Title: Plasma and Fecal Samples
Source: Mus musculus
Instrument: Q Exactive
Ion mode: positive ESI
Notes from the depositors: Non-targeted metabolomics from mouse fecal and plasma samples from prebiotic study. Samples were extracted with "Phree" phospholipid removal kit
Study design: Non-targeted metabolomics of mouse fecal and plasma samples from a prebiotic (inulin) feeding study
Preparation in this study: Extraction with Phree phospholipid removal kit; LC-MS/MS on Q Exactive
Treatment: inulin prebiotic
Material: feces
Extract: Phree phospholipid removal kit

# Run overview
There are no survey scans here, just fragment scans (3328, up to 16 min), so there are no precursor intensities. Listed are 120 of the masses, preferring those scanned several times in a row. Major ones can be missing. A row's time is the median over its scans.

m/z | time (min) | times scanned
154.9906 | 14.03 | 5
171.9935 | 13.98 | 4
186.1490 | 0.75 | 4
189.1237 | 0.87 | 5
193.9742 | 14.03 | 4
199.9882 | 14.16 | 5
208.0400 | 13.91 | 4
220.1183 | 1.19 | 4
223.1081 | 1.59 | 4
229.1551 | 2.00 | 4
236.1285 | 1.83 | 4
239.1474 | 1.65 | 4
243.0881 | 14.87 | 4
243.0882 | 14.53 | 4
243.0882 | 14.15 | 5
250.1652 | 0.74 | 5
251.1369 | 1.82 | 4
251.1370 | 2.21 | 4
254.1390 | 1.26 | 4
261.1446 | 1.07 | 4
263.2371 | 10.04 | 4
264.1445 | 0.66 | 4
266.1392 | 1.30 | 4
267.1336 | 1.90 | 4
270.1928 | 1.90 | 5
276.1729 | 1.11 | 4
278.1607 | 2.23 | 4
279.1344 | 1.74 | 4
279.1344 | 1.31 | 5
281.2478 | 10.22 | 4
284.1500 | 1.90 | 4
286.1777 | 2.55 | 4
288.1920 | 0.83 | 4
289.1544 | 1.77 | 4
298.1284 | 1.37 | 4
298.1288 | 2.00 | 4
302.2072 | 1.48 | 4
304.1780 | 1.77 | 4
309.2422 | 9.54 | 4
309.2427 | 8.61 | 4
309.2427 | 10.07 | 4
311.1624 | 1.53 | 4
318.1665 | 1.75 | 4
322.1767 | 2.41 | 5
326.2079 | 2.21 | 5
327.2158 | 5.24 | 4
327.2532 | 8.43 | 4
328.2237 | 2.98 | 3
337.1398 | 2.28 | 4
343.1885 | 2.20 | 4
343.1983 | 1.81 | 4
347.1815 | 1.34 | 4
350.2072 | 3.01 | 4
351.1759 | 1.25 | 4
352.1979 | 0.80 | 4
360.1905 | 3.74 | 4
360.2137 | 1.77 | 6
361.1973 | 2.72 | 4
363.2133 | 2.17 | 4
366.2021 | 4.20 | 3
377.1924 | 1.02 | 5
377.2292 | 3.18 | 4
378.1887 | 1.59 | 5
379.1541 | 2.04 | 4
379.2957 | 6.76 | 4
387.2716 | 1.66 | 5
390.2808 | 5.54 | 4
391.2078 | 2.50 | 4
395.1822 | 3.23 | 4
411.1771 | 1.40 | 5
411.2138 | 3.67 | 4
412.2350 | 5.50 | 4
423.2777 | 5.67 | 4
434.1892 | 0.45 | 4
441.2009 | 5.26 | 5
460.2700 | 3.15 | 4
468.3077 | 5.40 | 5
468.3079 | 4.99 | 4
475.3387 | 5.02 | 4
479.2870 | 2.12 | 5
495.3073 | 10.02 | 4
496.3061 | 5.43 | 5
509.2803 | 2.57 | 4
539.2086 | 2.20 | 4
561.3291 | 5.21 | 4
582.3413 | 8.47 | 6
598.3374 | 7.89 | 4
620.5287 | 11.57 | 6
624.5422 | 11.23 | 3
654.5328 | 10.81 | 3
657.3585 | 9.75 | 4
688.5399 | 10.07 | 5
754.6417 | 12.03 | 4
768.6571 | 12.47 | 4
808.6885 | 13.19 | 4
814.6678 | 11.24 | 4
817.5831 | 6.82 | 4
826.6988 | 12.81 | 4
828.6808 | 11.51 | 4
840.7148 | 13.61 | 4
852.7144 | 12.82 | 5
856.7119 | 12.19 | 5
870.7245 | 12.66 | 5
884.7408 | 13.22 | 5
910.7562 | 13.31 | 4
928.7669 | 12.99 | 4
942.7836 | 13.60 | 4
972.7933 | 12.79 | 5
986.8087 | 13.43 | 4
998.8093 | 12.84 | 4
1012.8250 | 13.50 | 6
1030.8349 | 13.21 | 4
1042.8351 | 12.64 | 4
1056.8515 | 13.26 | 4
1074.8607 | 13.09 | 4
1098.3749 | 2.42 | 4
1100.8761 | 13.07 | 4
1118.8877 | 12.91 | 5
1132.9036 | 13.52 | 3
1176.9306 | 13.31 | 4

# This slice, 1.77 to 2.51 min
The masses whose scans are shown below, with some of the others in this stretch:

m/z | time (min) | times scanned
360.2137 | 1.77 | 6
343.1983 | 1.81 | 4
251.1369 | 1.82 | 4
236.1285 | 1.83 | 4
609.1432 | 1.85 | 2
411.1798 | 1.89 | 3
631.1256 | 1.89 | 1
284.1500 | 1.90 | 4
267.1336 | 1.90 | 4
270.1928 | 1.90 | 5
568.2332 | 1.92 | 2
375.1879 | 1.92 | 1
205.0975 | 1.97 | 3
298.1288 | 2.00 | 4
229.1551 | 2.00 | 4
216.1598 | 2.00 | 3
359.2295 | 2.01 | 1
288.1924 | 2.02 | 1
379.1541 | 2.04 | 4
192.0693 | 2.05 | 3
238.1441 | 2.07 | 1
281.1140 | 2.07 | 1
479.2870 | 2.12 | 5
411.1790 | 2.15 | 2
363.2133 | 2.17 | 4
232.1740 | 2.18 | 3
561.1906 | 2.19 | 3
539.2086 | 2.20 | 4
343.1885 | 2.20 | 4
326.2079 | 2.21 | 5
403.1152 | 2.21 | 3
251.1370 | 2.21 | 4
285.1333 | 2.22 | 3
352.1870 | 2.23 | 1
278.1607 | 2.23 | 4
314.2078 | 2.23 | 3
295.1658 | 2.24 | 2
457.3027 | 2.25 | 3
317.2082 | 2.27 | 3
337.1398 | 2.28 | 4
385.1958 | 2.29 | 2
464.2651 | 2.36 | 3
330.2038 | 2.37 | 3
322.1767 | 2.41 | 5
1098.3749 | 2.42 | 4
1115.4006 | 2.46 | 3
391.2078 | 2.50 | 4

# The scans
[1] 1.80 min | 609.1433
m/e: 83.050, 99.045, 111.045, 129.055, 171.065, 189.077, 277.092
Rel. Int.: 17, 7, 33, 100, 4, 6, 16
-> Ranked ion formulas (unconfirmed): C20H34O19P+, score 0.40; C25H30NaO16+, score 0.22. Small ions: 129.055 C6H9O3+, 111.045 C6H7O2+, 99.045 C5H7O2+, 83.050 C5H7O+.

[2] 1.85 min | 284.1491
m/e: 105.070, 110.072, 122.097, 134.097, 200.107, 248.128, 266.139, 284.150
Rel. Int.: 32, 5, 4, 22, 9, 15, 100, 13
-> Ion C14H22NO5+, likely [M+H]+ of C14H21NO5; structure open. Confidence 0.99.
Peak formulas, by exact mass:
- 284.150 C14H22NO5+ precursor
- 266.139 C14H20NO4+ (loss of H2O)
- 248.128 C14H18NO3+ (loss of 2 H2O)
- 200.107 C13H14NO+
- 134.097 C9H12N+
- 122.097 C8H12N+
- 105.070 C8H9+

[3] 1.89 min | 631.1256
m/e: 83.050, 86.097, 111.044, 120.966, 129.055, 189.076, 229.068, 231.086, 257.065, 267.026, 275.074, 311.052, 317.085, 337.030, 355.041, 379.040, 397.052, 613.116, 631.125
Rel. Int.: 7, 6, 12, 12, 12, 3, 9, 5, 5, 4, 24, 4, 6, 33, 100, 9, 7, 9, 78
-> Small ions: 129.055 C6H9O3+, 111.044 C6H7O2+, 86.097 C5H12N+, 83.050 C5H7O+.

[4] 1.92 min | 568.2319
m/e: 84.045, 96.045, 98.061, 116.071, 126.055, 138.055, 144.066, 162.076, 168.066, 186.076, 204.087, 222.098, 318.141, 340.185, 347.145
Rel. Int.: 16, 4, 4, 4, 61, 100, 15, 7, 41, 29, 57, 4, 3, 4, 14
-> Ion C22H38N3O14+, likely [M+H]+ of C22H37N3O14; structure open. Confidence 0.91. Likely class: Organooxygen compounds. This scan alone may not settle the call.
Peak formulas, by exact mass:
- 347.145 C14H23N2O8+
- 204.087 C8H14NO5+
- 186.076 C8H12NO4+
- 168.066 C8H10NO3+
- 162.076 C6H12NO4+
- 144.066 C6H10NO3+
- 138.055 C7H8NO2+
- 126.055 C6H8NO2+
- 116.071 C5H10NO2+
- 98.061 C5H8NO+
- 96.045 C5H6NO+
- 84.045 C4H6NO+
Possible structures for C22H37N3O14 [M+H]+ (probability):
- 0.10 (NAG)(NAM)-A, CC(=O)NC1C(OC2C(CO)OC(O)C(NC(C)=O)C2OC(C)C(=O)NC(C)C(=O)O)OC(CO)C(O)C1O
- 0.05 CC(=O)NC1C(O)OC(CO)C(OC2OC(CO)C(O)C(OC(C)C(=O)NC(C)C(=O)O)C2NC(C)=O)C1O (in silico)
- 0.85 other

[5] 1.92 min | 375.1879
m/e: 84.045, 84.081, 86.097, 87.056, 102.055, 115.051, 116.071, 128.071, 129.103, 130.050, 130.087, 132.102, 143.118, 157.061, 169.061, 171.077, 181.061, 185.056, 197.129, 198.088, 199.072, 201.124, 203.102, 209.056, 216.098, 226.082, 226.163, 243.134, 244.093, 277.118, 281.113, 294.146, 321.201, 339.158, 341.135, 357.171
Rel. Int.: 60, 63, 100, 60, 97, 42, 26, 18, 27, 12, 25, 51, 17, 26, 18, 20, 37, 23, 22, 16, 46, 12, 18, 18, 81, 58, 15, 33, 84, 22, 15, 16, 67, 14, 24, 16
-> Ion C15H27N4O7+, likely [M+H]+ of C15H26N4O7; structure open. Confidence 0.95.
Peak formulas, by exact mass:
- 294.146 C14H20N3O4+
- 281.113 C13H17N2O5+
- 277.118 C14H17N2O4+
- 244.093 C9H14N3O5+
- 243.134 C11H19N2O4+
- 226.082 C9H12N3O4+
- 216.098 C8H14N3O4+
- 201.124 C9H17N2O3+
- 199.072 C8H11N2O4+
- 198.088 C8H12N3O3+
- 197.129 C10H17N2O2+
- 185.056 C7H9N2O4+
- 181.061 C8H9N2O3+
- 171.077 C7H11N2O3+
- 169.061 C7H9N2O3+
- 157.061 C6H9N2O3+
- 143.118 C7H15N2O+
- 132.102 C6H14NO2+
- 130.087 C6H12NO2+
- 130.050 C5H8NO3+
- 129.103 C6H13N2O+
- 128.071 C6H10NO2+
- 116.071 C5H10NO2+
- 115.051 C4H7N2O2+
- 102.055 C4H8NO2+
- 87.056 C3H7N2O+
- 86.097 C5H12N+
- 84.081 C5H10N+
- 84.045 C4H6NO+
Possible structures for C15H26N4O7 [M+H]+ (probability):
- 0.09 Asn-Glu-Ile, CCC(C)C(NC(=O)C(CCC(=O)O)NC(=O)C(N)CC(N)=O)C(=O)O
- 0.06 Asn-Glu-Leu, CC(C)CC(NC(=O)C(CCC(=O)O)NC(=O)C(N)CC(N)=O)C(=O)O
- 0.85 other

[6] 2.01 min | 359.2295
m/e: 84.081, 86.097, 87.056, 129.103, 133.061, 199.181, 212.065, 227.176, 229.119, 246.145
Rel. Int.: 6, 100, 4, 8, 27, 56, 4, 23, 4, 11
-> Tentatively Ile-Leu-Asn, CCC(C)C(N)C(=O)NC(CC(C)C)C(=O)NC(CC(N)=O)C(=O)O or a related isomer (C16H30N4O5, [M+H]+). Confidence 0.51. Likely class: Polypeptides.
Peak formulas, by exact mass:
- 246.145 C10H20N3O4+
- 227.176 C12H23N2O2+
- 199.181 C11H23N2O+
- 133.061 C4H9N2O3+
- 129.103 C6H13N2O+
- 86.097 C5H12N+
- 84.081 C5H10N+
Possible structures for C16H30N4O5 [M+H]+ (probability):
- 0.11 Ile-Leu-Asn, CCC(C)C(N)C(=O)NC(CC(C)C)C(=O)NC(CC(N)=O)C(=O)O
- 0.06 Leu-Leu-Asn, CC(C)CC(N)C(=O)NC(CC(C)C)C(=O)NC(CC(N)=O)C(=O)O
- 0.05 Leu-Ile-Asn, CCC(C)C(NC(=O)C(N)CC(C)C)C(=O)NC(CC(N)=O)C(=O)O
- 0.05 Ile-Ile-Asn, CCC(C)C(N)C(=O)NC(C(=O)NC(CC(N)=O)C(=O)O)C(C)CC
- 0.73 other

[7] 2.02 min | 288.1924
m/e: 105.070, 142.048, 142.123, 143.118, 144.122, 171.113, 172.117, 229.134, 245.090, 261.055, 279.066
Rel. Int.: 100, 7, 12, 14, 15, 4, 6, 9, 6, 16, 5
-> Ion formula probably C13H26N3O4+. Another ion of the same compound would help confirm this. Confidence 0.72.
Peak formulas, by exact mass:
- 171.113 C8H15N2O2+
- 143.118 C7H15N2O+
- 142.123 C8H16NO+
- 105.070 C8H9+

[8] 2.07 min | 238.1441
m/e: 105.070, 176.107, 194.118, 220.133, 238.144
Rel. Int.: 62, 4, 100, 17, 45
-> Ion C13H20NO3+, likely [M+H]+ of C13H19NO3; structure open. Confidence 0.96.
Peak formulas, by exact mass:
- 238.144 C13H20NO3+ precursor
- 220.133 C13H18NO2+ (loss of H2O)
- 194.118 C11H16NO2+ (loss of C2H4O)
- 176.107 C11H14NO+ (loss of C2H6O2)
- 105.070 C8H9+

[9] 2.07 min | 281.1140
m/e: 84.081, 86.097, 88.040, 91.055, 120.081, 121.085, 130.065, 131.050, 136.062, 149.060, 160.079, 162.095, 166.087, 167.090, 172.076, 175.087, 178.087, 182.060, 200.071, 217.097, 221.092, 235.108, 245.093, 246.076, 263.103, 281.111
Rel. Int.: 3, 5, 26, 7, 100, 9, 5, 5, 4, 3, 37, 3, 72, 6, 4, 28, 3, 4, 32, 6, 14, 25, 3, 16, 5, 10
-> [M+H]+ of Asp-Phe (C13H16N2O5); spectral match. c1cccc(CC(NC(=O)C(N)CC(=O)O)C(=O)O)c1. Class: Organic acids and derivatives > Carboxylic acids and derivatives.
Peak formulas, by exact mass:
- 281.111 C13H17N2O5+ precursor
- 263.103 C13H15N2O4+ (loss of H2O)
- 246.076 C13H12NO4+ (loss of H2O + NH3)
- 245.093 C13H13N2O3+ (loss of 2 H2O)
- 235.108 C12H15N2O3+ (loss of CH2O2)
- 221.092 C11H13N2O3+ from *C(N)C(=O)NC(Cc1ccccc1)C(=O)O
- 217.097 C12H13N2O2+ (loss of CH2O2 + H2O)
- 200.071 C12H10NO2+
- 182.060 C12H8NO+
- 175.087 C10H11N2O+
- 172.076 C11H10NO+
- 166.087 C9H12NO2+ from *NC(Cc1ccccc1)C(=O)O
- 149.060 C9H9O2+ from *C(Cc1ccccc1)C(=O)O
- 131.050 C9H7O+
- 130.065 C9H8N+
- 120.081 C8H10N+ phenylalanine immonium
- 91.055 C7H7+ benzyl/tropylium
- 88.040 C3H6NO2+

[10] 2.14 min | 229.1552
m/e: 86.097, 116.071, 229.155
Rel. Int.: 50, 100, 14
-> Ion C11H21N2O3+, likely [M+H]+ of C11H20N2O3; structure open. Confidence 0.99. Likely class: Carboxylic acids and derivatives.
Peak formulas, by exact mass:
- 229.155 C11H21N2O3+ precursor
- 116.071 C5H10NO2+
- 86.097 C5H12N+
Possible structures for C11H20N2O3 [M+H]+ (probability):
- 0.29 H-Ile-Pro-OH, CCC(C)C(N)C(=O)N1CCCC1C(=O)O
- 0.17 Leucylproline, CC(C)CC(N)C(=O)N1CCCC1C(=O)O
- 0.54 other

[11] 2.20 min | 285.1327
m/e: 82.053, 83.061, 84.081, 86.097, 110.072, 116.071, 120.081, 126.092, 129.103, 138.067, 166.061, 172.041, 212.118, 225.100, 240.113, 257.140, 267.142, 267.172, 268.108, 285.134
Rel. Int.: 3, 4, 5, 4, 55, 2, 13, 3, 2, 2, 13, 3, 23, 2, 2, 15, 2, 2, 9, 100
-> Ranked ion formulas (unconfirmed): C13H18N4NaO2+, score 0.16. Small ions: 126.092 C7H12NO+, 120.081 C8H10N+, 86.097 C5H12N+, 84.081 C5H10N+, 83.061 C4H7N2+.

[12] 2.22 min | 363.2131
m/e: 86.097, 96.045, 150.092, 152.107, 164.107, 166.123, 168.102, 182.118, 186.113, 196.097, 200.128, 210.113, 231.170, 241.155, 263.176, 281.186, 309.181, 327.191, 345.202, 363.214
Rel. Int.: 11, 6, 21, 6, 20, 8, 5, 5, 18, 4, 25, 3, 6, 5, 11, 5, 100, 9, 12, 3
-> Ion C16H31N2O7+, likely [M+H]+ of C16H30N2O7; structure open. Confidence 0.76.
Peak formulas, by exact mass:
- 363.214 C16H31N2O7+ precursor
- 345.202 C16H29N2O6+ (loss of H2O)
- 327.191 C16H27N2O5+ (loss of 2 H2O)
- 309.181 C16H25N2O4+ (loss of 3 H2O)
- 281.186 C15H25N2O3+
- 263.176 C15H23N2O2+
- 241.155 C12H21N2O3+
- 231.170 C11H23N2O3+
- 200.128 C10H18NO3+
- 186.113 C9H16NO3+
- 182.118 C10H16NO2+
- 168.102 C9H14NO2+
- 166.123 C10H16NO+
- 164.107 C10H14NO+
- 152.107 C9H14NO+
- 150.092 C9H12NO+
- 96.045 C5H6NO+
- 86.097 C5H12N+

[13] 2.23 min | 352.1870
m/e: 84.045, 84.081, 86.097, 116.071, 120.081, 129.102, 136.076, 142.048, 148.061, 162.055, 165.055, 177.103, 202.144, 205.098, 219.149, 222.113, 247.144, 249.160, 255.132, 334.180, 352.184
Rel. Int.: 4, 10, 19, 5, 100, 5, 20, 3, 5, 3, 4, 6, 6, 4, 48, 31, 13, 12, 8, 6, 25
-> Ion C17H26N3O5+, likely [M+H]+ of C17H25N3O5; structure open. Confidence 0.80.
Peak formulas, by exact mass:
- 352.184 C17H26N3O5+ precursor
- 249.160 C14H21N2O2+
- 247.144 C14H19N2O2+
- 222.113 C12H16NO3+
- 219.149 C13H19N2O+
- 202.144 C10H20NO3+
- 177.103 C10H13N2O+
- 165.055 C9H9O3+
- 148.061 C5H10NO4+
- 136.076 C8H10NO+
- 129.102 C6H13N2O+
- 120.081 C8H10N+
- 116.071 C5H10NO2+
- 86.097 C5H12N+
- 84.081 C5H10N+

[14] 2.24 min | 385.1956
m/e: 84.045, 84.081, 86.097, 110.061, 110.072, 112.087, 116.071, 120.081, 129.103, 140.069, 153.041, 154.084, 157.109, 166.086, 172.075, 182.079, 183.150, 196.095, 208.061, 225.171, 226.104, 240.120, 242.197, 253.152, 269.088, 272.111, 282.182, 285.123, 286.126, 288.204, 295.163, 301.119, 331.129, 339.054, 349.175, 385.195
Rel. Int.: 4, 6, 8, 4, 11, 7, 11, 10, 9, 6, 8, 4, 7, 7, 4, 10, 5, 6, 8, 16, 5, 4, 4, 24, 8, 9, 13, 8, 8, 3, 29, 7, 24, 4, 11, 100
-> Ion formula probably C16H30N2NaO7+. Confidence 0.54.
Peak formulas, by exact mass:
- 385.195 C16H30N2NaO7+ precursor
- 295.163 C13H24N2NaO4+ (loss of C3H6O3)
- 286.126 C11H21NNaO6+ (loss of C5H9NO)
- 272.111 C10H19NNaO6+
- 240.120 C10H19NNaO4+
- 208.061 C10H10NO4+
- 196.095 C8H15NNaO3+
- 183.150 C10H19N2O+
- 182.079 C7H13NNaO3+
- 172.075 C11H10NO+
- 166.086 C9H12NO2+
- 154.084 C6H13NNaO2+
- 140.069 C5H11NNaO2+
- 129.103 C6H13N2O+
- 120.081 C8H10N+
- 116.071 C5H10NO2+
- 110.061 C6H8NO+
- 86.097 C5H12N+
- 84.081 C5H10N+
- 84.045 C4H6NO+

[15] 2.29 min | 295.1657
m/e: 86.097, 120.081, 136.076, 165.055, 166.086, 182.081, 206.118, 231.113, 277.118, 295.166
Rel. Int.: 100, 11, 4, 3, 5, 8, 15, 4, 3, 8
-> The ion is C15H23N2O4+. Confidence 1.00. Likely class: Carboxylic acids and derivatives.
Peak formulas, by exact mass:
- 295.166 C15H23N2O4+ precursor
- 206.118 C12H16NO2+ (loss of C3H7NO2)
- 182.081 C9H12NO3+
- 166.086 C9H12NO2+
- 136.076 C8H10NO+
- 120.081 C8H10N+
- 86.097 C5H12N+

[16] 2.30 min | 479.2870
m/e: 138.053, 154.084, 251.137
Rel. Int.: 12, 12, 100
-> The ion is C22H40N4NaO6+. Confidence 0.97. Likely class: Carboxylic acids and derivatives.
Peak formulas, by exact mass:
- 251.137 C11H20N2NaO3+
- 154.084 C6H13NNaO2+
- 138.053 C5H9NNaO2+

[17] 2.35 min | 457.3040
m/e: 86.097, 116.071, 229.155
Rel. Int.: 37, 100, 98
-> The ion is C22H41N4O6+. Confidence 0.98. Likely class: Carboxylic acids and derivatives.
Peak formulas, by exact mass:
- 229.155 C11H21N2O3+
- 116.071 C5H10NO2+
- 86.097 C5H12N+

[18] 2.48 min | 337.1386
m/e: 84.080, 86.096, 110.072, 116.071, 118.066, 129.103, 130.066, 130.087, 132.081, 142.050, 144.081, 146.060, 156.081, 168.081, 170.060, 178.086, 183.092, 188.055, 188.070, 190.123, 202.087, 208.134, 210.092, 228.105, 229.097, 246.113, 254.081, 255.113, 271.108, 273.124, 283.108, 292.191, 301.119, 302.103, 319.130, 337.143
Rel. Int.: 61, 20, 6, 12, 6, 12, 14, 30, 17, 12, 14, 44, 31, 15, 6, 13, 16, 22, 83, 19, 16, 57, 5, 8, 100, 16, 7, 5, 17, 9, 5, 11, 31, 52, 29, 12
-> Ion C16H21N2O6+, likely [M+H]+ of C16H20N2O6; structure open. Confidence 0.89.
Peak formulas, by exact mass:
- 337.143 C16H21N2O6+ precursor
- 319.130 C16H19N2O5+ (loss of H2O)
- 302.103 C16H16NO5+ (loss of H2O + NH3)
- 301.119 C16H17N2O4+ (loss of 2 H2O)
- 283.108 C16H15N2O3+ (loss of 3 H2O)
- 273.124 C15H17N2O3+ (loss of CH2O2 + H2O)
- 271.108 C15H15N2O3+
- 255.113 C15H15N2O2+
- 254.081 C15H12NO3+
- 246.113 C14H16NO3+ (loss of C2H5NO3)
- 229.097 C13H13N2O2+
- 210.092 C14H12NO+
- 208.134 C12H18NO2+
- 202.087 C12H12NO2+
- 190.123 C12H16NO+
- 188.070 C11H10NO2+
- 188.055 C7H10NO5+
- 183.092 C12H11N2+
- 178.086 C10H12NO2+
- 170.060 C11H8NO+
- 168.081 C12H10N+
- 156.081 C11H10N+
- 146.060 C9H8NO+
- 144.081 C10H10N+
- 142.050 C6H8NO3+
- 132.081 C9H10N+
- 130.087 C6H12NO2+
- 130.066 C9H8N+
- 129.103 C6H13N2O+
- 118.066 C8H8N+
- 116.071 C5H10NO2+
- 86.096 C5H12N+
- 84.080 C5H10N+

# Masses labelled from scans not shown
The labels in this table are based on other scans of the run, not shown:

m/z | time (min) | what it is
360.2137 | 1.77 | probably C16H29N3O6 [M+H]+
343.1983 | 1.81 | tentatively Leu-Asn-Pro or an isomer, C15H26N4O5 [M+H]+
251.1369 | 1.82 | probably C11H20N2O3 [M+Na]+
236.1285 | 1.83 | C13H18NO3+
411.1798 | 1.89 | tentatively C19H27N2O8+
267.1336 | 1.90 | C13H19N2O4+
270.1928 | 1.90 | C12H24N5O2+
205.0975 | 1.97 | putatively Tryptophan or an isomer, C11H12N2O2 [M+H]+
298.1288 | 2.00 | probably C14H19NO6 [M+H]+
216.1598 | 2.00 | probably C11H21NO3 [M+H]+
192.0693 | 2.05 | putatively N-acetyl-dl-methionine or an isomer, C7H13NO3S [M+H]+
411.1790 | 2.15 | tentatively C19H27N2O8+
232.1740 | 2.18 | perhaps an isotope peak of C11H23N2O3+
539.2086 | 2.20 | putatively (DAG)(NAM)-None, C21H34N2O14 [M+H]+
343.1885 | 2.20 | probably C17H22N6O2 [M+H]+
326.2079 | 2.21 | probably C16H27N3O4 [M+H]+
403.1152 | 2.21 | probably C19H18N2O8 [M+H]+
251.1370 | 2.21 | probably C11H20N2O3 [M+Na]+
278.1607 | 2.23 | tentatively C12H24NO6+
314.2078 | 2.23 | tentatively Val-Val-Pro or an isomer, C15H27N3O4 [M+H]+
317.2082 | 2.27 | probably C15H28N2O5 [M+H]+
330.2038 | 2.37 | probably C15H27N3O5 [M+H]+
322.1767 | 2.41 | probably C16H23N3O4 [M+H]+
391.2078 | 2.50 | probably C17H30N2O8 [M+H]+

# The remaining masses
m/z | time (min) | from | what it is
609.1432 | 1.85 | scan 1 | no label
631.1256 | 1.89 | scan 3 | no label
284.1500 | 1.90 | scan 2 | probably C14H21NO5 [M+H]+
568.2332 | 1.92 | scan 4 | probably C22H37N3O14 [M+H]+
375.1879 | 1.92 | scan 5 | probably C15H26N4O7 [M+H]+
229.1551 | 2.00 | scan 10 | probably C11H20N2O3 [M+H]+
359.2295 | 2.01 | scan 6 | tentatively Ile-Leu-Asn or an isomer, C16H30N4O5 [M+H]+
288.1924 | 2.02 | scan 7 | tentatively C13H26N3O4+
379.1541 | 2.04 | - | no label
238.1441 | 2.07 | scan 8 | probably C13H19NO3 [M+H]+
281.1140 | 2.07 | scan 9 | putatively Asp-Phe, C13H16N2O5 [M+H]+
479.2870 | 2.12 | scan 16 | C22H40N4NaO6+
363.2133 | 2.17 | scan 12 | probably C16H30N2O7 [M+H]+
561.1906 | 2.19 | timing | probably [M+Na]+ of the molecule that gives 539.2086 (putatively (DAG)(NAM)-None)
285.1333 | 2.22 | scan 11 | no label
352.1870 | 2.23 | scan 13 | probably C17H25N3O5 [M+H]+
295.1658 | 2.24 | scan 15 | C15H23N2O4+
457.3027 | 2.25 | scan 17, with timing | probably [2M+H]+ of the molecule that gives 251.1370 (C11H20N2O3)
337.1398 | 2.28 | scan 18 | probably C16H20N2O6 [M+H]+
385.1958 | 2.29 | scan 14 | tentatively C16H30N2NaO7+
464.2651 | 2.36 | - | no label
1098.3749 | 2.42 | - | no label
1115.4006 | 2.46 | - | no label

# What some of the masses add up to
- At 2.20 min, 2 masses probably come from one molecule, putatively (DAG)(NAM)-None (C21H34N2O14): 539.2086 [M+H]+ and 561.1906 [M+Na]+.
- At 2.21 min, 2 masses probably come from one molecule, C11H20N2O3: 251.1370 [M+Na]+ and 457.3027 [2M+H]+.